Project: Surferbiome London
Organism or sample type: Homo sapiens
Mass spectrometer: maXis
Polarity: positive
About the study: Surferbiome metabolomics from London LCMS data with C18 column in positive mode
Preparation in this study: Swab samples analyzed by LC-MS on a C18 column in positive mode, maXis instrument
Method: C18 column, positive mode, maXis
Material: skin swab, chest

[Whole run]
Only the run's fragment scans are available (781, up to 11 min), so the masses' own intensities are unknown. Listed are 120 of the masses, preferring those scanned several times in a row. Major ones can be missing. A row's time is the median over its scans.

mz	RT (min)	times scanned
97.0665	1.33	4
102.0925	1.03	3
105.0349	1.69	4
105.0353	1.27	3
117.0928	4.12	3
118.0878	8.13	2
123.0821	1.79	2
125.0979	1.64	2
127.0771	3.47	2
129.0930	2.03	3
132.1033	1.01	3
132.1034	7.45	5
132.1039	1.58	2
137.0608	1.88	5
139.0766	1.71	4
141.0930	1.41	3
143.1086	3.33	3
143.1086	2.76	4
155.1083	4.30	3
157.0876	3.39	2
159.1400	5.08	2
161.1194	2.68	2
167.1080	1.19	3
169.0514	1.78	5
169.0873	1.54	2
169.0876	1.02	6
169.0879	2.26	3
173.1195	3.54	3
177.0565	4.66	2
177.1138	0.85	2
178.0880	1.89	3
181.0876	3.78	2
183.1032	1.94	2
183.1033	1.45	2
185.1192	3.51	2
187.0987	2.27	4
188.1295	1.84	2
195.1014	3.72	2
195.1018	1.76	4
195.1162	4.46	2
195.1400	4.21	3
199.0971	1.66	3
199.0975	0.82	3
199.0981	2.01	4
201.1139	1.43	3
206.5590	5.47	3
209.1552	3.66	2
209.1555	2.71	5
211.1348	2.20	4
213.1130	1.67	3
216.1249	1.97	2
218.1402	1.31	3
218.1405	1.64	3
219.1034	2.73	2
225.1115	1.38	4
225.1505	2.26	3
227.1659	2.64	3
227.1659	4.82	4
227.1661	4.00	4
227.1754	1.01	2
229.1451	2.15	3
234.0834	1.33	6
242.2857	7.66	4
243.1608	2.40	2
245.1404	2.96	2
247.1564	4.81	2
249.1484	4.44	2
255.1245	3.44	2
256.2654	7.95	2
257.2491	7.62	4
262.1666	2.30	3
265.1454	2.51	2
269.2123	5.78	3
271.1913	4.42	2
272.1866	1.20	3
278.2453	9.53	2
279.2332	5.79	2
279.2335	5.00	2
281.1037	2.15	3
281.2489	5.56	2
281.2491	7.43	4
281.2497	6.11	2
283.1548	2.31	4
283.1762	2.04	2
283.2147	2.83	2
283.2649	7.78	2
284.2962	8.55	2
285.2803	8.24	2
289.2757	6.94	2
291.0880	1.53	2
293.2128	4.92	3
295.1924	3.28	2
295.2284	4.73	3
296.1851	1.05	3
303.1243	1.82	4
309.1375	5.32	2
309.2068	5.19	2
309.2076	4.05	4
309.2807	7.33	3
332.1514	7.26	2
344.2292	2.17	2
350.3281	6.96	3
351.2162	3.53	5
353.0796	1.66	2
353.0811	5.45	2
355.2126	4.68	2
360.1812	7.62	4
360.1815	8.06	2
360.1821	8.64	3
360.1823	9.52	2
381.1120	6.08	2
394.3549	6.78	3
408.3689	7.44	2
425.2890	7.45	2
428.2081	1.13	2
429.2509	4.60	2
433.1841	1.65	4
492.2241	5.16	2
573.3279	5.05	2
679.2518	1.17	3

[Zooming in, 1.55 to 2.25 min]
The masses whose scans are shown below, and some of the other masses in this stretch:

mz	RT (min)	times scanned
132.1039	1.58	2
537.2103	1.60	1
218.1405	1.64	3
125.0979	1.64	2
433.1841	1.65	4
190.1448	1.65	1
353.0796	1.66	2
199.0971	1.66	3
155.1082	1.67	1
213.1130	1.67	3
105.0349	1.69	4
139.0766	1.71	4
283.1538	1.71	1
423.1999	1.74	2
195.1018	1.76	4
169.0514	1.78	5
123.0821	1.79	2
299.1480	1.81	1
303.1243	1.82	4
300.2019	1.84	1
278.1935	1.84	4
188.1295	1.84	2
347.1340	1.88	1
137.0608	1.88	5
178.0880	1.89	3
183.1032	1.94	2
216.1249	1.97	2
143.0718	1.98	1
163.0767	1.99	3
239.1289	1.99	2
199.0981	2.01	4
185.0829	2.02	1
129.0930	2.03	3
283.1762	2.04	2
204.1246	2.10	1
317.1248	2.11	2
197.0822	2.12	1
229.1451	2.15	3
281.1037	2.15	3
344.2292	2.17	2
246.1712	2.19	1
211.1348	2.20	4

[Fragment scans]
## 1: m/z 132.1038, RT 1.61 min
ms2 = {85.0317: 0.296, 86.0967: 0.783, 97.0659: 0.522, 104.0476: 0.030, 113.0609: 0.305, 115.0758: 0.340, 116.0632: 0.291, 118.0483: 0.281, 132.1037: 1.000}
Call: Neutral losses: NH3 to 115.0758, H2O + NH3 to 97.0659, CH2O2 to 86.0967. Low-mass fragments fit 115.0758 C6H11O2+, 86.0967 C5H12N+.

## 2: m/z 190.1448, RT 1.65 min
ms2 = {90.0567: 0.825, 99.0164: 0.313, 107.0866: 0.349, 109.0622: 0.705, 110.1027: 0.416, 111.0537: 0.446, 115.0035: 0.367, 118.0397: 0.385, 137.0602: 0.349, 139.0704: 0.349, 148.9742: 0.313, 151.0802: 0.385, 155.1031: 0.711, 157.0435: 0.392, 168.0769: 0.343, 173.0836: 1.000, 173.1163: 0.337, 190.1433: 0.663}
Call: Neutral losses: NH3 to 173.1163.

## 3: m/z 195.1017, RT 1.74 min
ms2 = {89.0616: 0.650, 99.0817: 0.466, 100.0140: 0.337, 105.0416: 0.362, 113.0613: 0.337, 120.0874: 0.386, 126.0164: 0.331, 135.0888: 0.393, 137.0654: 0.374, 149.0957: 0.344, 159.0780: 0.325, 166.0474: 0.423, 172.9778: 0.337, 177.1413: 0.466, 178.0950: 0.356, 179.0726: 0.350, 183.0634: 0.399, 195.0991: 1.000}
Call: Neutral losses: CH2O2 to 149.0957. Low-mass fragments fit 149.0957 C10H13O+.

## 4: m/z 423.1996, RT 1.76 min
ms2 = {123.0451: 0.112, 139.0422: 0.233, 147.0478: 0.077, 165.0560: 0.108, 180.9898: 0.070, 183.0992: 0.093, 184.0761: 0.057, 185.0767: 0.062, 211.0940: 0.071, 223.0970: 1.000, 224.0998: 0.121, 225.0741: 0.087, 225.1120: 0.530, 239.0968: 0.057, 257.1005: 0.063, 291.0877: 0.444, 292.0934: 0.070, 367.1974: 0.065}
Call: Tentative composition C20H32NaO8+.
Assigned peaks: 183.0992: C8H16NaO3+ | 185.0767: C7H14NaO4+ | 211.0940: C9H16NaO4+ | 223.0970: C12H15O4+ | 225.0741: C11H13O5+ | 225.1120: C12H17O4+ | 257.1005: C12H17O6+

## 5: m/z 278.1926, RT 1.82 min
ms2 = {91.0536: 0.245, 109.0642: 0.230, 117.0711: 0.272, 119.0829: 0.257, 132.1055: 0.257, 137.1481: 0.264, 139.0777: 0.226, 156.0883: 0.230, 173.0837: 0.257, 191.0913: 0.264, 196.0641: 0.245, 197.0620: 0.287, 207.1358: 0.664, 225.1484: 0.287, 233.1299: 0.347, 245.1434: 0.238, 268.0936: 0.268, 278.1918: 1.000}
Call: Low-mass fragments fit 91.0536 C7H7+.

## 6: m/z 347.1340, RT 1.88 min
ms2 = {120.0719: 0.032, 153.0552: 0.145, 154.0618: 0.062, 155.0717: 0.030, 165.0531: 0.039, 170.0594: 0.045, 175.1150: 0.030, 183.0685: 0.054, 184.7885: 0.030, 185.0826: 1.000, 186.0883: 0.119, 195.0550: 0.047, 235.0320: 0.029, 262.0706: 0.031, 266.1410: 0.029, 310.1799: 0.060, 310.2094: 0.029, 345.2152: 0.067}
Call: Ion C15H23O9+, likely [M+H]+ of C15H22O9; structure open.

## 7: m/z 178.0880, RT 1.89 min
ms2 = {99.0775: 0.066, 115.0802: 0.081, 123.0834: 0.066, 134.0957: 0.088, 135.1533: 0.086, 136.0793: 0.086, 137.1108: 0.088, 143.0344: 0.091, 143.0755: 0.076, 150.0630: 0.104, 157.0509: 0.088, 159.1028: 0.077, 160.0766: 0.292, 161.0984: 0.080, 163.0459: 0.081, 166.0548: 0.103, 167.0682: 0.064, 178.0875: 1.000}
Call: Neutral losses: H2O to 160.0766.

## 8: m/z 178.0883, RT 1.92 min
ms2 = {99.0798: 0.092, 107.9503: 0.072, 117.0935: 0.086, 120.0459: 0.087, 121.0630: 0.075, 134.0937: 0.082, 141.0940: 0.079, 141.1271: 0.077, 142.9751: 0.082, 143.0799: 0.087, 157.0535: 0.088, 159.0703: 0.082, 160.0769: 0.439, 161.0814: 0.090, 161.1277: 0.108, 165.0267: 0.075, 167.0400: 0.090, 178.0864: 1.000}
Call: Neutral losses: H2O to 160.0769.

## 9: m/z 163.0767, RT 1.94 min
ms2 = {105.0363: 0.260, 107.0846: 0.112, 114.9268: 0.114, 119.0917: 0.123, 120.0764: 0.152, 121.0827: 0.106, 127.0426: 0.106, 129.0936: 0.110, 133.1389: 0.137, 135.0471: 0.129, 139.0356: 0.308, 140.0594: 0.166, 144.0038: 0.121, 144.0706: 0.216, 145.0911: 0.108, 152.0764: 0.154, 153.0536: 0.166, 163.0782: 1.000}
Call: Not annotated.

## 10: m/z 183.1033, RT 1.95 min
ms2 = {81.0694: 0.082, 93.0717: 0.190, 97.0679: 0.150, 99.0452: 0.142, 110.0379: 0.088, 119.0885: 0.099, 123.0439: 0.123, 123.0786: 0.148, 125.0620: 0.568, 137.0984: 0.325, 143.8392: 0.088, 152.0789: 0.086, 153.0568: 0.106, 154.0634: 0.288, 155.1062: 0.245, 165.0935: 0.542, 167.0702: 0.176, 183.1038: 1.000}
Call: Low-mass fragments fit 123.0439 C7H7O2+.

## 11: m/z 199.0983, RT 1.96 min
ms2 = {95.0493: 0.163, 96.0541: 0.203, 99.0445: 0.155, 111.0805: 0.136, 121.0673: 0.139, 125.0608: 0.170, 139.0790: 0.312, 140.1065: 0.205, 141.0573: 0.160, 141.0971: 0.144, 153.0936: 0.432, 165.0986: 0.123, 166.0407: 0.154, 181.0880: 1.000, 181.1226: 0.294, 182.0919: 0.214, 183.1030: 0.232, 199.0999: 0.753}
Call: Low-mass fragments fit 111.0805 C7H11O+, 99.0445 C5H7O2+, 95.0493 C6H7O+.

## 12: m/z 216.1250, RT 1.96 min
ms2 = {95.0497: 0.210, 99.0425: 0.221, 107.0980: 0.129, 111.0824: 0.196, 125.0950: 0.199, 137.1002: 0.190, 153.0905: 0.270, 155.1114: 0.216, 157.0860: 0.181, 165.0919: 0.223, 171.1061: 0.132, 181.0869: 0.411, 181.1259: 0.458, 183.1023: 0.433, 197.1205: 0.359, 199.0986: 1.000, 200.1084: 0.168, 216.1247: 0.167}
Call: Neutral losses: H2O + NH3 to 181.0869. Low-mass fragments fit 157.0860 C8H13O3+, 95.0497 C6H7O+.

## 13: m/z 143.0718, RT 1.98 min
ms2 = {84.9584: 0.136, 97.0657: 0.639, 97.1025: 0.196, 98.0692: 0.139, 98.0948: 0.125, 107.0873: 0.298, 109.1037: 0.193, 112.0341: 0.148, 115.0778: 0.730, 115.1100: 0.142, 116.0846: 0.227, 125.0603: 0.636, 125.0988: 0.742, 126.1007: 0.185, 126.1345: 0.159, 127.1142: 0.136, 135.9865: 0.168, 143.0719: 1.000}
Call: Neutral losses: H2O to 125.0603, CH2O2 to 97.0657.

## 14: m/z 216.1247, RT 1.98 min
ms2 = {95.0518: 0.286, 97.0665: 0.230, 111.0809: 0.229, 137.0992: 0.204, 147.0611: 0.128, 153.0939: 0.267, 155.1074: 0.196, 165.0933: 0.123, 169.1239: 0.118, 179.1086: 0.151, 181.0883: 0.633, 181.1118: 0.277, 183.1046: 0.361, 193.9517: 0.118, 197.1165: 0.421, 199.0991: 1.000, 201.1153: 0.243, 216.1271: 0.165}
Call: Low-mass fragments fit 111.0809 C7H11O+.

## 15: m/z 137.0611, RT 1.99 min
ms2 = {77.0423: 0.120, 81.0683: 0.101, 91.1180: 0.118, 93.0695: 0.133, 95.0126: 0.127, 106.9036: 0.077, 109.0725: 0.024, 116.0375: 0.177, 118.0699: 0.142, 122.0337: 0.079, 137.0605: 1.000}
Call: Neutral losses: C3H6 to 95.0126. Low-mass fragments fit 95.0126 C5H3O2+, 93.0695 C7H9+.

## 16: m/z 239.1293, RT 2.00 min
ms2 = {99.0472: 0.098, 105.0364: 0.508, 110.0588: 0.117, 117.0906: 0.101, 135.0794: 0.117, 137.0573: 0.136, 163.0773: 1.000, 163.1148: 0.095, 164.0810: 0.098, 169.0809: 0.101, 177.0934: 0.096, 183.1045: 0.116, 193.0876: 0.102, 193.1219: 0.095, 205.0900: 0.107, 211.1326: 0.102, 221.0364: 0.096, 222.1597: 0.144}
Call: Tentative composition C13H19O4+. This scan alone may not settle the call. Some main peaks are unassigned, so the spectrum may be mixed.

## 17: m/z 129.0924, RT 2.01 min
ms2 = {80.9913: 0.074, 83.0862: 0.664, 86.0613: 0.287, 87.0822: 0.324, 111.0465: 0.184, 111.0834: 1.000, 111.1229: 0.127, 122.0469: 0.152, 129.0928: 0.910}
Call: Neutral losses: C2H2O to 87.0822, CH2O2 to 83.0862. Low-mass fragments fit 83.0862 C6H11+.

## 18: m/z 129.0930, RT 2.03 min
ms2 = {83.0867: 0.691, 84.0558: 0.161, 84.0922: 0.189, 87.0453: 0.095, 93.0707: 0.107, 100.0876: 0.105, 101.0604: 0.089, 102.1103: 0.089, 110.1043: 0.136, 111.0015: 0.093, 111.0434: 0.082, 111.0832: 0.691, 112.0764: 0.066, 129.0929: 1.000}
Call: Neutral losses: C2H4 to 101.0604, 2 H2O to 93.0707, C3H6 to 87.0453, CH2O2 to 83.0867.

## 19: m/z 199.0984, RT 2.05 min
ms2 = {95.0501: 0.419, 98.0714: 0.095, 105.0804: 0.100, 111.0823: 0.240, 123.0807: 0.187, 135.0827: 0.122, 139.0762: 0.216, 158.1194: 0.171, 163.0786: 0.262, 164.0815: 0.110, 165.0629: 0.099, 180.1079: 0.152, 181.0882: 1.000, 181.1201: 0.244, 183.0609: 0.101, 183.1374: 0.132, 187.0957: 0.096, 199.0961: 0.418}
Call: Neutral losses: C2H4O2 to 139.0762, CH2O2 + H2O to 135.0827. Low-mass fragments fit 123.0807 C8H11O+.

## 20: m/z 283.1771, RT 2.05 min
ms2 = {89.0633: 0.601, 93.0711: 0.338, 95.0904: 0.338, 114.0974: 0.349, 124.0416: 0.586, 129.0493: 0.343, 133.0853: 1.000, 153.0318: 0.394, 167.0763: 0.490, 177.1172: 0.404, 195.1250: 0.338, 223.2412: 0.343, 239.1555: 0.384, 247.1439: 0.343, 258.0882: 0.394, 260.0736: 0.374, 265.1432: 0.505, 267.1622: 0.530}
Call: Tentative composition C12H27O7+. This scan alone may not settle the call. Some main peaks are unassigned, so the spectrum may be mixed.

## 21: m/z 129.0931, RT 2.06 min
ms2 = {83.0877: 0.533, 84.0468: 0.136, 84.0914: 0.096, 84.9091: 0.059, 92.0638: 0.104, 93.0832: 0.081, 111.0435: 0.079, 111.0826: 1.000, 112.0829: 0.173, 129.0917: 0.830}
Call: Neutral losses: H2O to 111.0826, CH2O2 to 83.0877.

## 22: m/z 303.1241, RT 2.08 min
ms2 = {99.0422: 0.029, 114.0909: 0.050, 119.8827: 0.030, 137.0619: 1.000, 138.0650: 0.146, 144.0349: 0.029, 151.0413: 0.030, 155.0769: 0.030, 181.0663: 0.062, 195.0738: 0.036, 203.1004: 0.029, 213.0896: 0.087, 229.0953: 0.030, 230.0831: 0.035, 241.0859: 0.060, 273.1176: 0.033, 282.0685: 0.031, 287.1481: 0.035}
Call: Tentative composition C17H19O5+. This scan alone may not settle the call. Some main peaks are unassigned, so the spectrum may be mixed.

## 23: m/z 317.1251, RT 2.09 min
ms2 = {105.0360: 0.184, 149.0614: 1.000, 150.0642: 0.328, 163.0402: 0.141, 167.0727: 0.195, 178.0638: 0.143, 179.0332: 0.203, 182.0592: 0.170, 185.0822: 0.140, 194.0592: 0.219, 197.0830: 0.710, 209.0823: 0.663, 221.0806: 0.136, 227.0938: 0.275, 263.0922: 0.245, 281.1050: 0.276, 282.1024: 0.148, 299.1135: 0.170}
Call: Tentative composition C14H21O8+. May be an in-source fragment. Some main peaks are unassigned, so the spectrum may be mixed.

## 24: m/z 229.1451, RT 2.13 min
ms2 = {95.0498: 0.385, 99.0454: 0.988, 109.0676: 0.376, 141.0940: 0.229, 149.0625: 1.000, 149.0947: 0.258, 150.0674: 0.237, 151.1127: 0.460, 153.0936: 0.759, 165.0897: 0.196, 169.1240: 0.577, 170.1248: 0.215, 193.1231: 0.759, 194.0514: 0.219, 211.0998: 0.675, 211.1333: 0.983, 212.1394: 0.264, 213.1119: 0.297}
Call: Tentative composition C12H21O4+. This scan alone may not settle the call. Some main peaks are unassigned, so the spectrum may be mixed.

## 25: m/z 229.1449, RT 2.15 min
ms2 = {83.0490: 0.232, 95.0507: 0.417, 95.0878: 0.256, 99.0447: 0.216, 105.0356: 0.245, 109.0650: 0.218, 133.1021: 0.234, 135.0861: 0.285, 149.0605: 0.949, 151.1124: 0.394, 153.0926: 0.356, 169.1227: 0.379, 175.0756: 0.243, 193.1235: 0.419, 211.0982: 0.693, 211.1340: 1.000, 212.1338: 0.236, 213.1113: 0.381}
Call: Neutral losses: H2O to 211.1340, 2 H2O to 193.1235, C2H4O2 to 169.1227. Low-mass fragments fit 109.0650 C7H9O+, 83.0490 C5H7O+.

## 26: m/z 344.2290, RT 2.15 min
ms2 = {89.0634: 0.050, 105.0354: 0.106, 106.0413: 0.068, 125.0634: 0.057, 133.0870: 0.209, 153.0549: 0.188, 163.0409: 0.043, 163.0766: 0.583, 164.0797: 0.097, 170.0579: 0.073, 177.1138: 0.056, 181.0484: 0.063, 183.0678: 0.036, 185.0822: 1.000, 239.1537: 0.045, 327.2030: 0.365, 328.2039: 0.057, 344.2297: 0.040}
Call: Tentative composition C14H34NO8+. This scan alone may not settle the call.

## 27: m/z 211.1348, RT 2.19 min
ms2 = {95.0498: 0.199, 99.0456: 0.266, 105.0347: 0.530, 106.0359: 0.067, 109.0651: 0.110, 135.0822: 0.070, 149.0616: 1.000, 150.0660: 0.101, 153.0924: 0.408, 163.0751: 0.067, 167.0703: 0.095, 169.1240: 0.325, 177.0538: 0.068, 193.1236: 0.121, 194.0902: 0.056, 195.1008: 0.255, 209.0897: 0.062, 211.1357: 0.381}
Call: Neutral losses: H2O to 193.1236, C2H2O to 169.1240. Low-mass fragments fit 167.0703 C9H11O3+, 109.0651 C7H9O+.

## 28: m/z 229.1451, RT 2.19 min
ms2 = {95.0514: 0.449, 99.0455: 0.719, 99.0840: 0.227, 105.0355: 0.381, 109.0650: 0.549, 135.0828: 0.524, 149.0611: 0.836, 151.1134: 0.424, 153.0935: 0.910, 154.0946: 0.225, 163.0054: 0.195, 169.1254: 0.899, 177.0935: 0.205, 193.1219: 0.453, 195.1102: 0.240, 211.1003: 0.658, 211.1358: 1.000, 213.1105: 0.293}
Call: Tentative composition C12H21O4+. This scan alone may not settle the call. Some main peaks are unassigned, so the spectrum may be mixed.

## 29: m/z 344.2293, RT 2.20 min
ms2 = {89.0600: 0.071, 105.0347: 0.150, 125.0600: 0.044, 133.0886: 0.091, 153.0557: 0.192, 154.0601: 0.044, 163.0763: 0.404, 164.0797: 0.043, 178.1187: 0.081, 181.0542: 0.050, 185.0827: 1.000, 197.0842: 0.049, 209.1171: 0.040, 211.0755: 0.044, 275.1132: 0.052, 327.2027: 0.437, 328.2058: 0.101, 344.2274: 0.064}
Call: Tentative composition C14H34NO8+. This scan alone may not settle the call.

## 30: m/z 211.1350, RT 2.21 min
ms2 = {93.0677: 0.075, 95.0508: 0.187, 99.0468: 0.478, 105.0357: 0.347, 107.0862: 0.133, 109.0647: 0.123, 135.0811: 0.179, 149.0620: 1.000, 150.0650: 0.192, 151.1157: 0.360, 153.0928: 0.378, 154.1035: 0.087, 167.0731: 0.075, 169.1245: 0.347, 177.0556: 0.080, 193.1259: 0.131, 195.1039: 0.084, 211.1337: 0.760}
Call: Neutral losses: C2H2O to 169.1245.

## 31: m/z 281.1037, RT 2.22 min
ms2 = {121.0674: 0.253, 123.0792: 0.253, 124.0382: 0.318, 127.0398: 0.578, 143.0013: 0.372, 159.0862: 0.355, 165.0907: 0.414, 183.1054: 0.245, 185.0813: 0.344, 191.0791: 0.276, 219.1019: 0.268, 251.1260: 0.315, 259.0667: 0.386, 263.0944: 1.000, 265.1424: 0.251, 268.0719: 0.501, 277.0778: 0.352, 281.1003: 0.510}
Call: No confident match or formula.

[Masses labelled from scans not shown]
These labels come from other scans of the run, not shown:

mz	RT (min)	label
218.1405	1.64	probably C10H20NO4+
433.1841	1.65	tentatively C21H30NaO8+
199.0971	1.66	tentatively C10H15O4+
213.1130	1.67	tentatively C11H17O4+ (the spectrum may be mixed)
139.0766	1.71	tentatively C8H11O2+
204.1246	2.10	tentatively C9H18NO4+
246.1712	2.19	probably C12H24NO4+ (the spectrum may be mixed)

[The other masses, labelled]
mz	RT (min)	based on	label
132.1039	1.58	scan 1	not assigned
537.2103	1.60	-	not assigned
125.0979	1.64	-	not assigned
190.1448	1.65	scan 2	not assigned
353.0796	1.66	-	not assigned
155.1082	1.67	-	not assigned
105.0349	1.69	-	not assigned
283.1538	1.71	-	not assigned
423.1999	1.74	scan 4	tentatively C20H32NaO8+
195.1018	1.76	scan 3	not assigned
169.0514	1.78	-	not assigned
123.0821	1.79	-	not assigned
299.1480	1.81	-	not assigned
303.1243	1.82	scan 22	tentatively C17H19O5+ (the spectrum may be mixed)
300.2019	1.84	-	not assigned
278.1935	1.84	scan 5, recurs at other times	not assigned (perhaps background, or a peak's tail)
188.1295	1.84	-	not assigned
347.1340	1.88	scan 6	probably C15H22O9 [M+H]+
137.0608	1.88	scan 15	not assigned
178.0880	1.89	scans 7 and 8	not assigned
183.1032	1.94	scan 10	not assigned
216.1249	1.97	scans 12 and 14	not assigned
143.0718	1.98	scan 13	not assigned
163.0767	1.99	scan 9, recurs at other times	not assigned (perhaps background, or a peak's tail)
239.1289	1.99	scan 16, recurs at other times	tentatively C13H19O4+ (the spectrum may be mixed) (perhaps background, or a peak's tail)
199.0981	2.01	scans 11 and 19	not assigned
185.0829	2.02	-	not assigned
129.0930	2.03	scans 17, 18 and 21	not assigned
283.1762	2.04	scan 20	tentatively C12H27O7+ (the spectrum may be mixed)
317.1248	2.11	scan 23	tentatively C14H21O8+ (the spectrum may be mixed)
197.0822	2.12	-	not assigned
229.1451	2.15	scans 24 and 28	tentatively C12H21O4+ (the spectrum may be mixed)
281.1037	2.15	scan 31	not assigned
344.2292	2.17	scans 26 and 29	tentatively C14H34NO8+
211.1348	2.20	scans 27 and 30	not assigned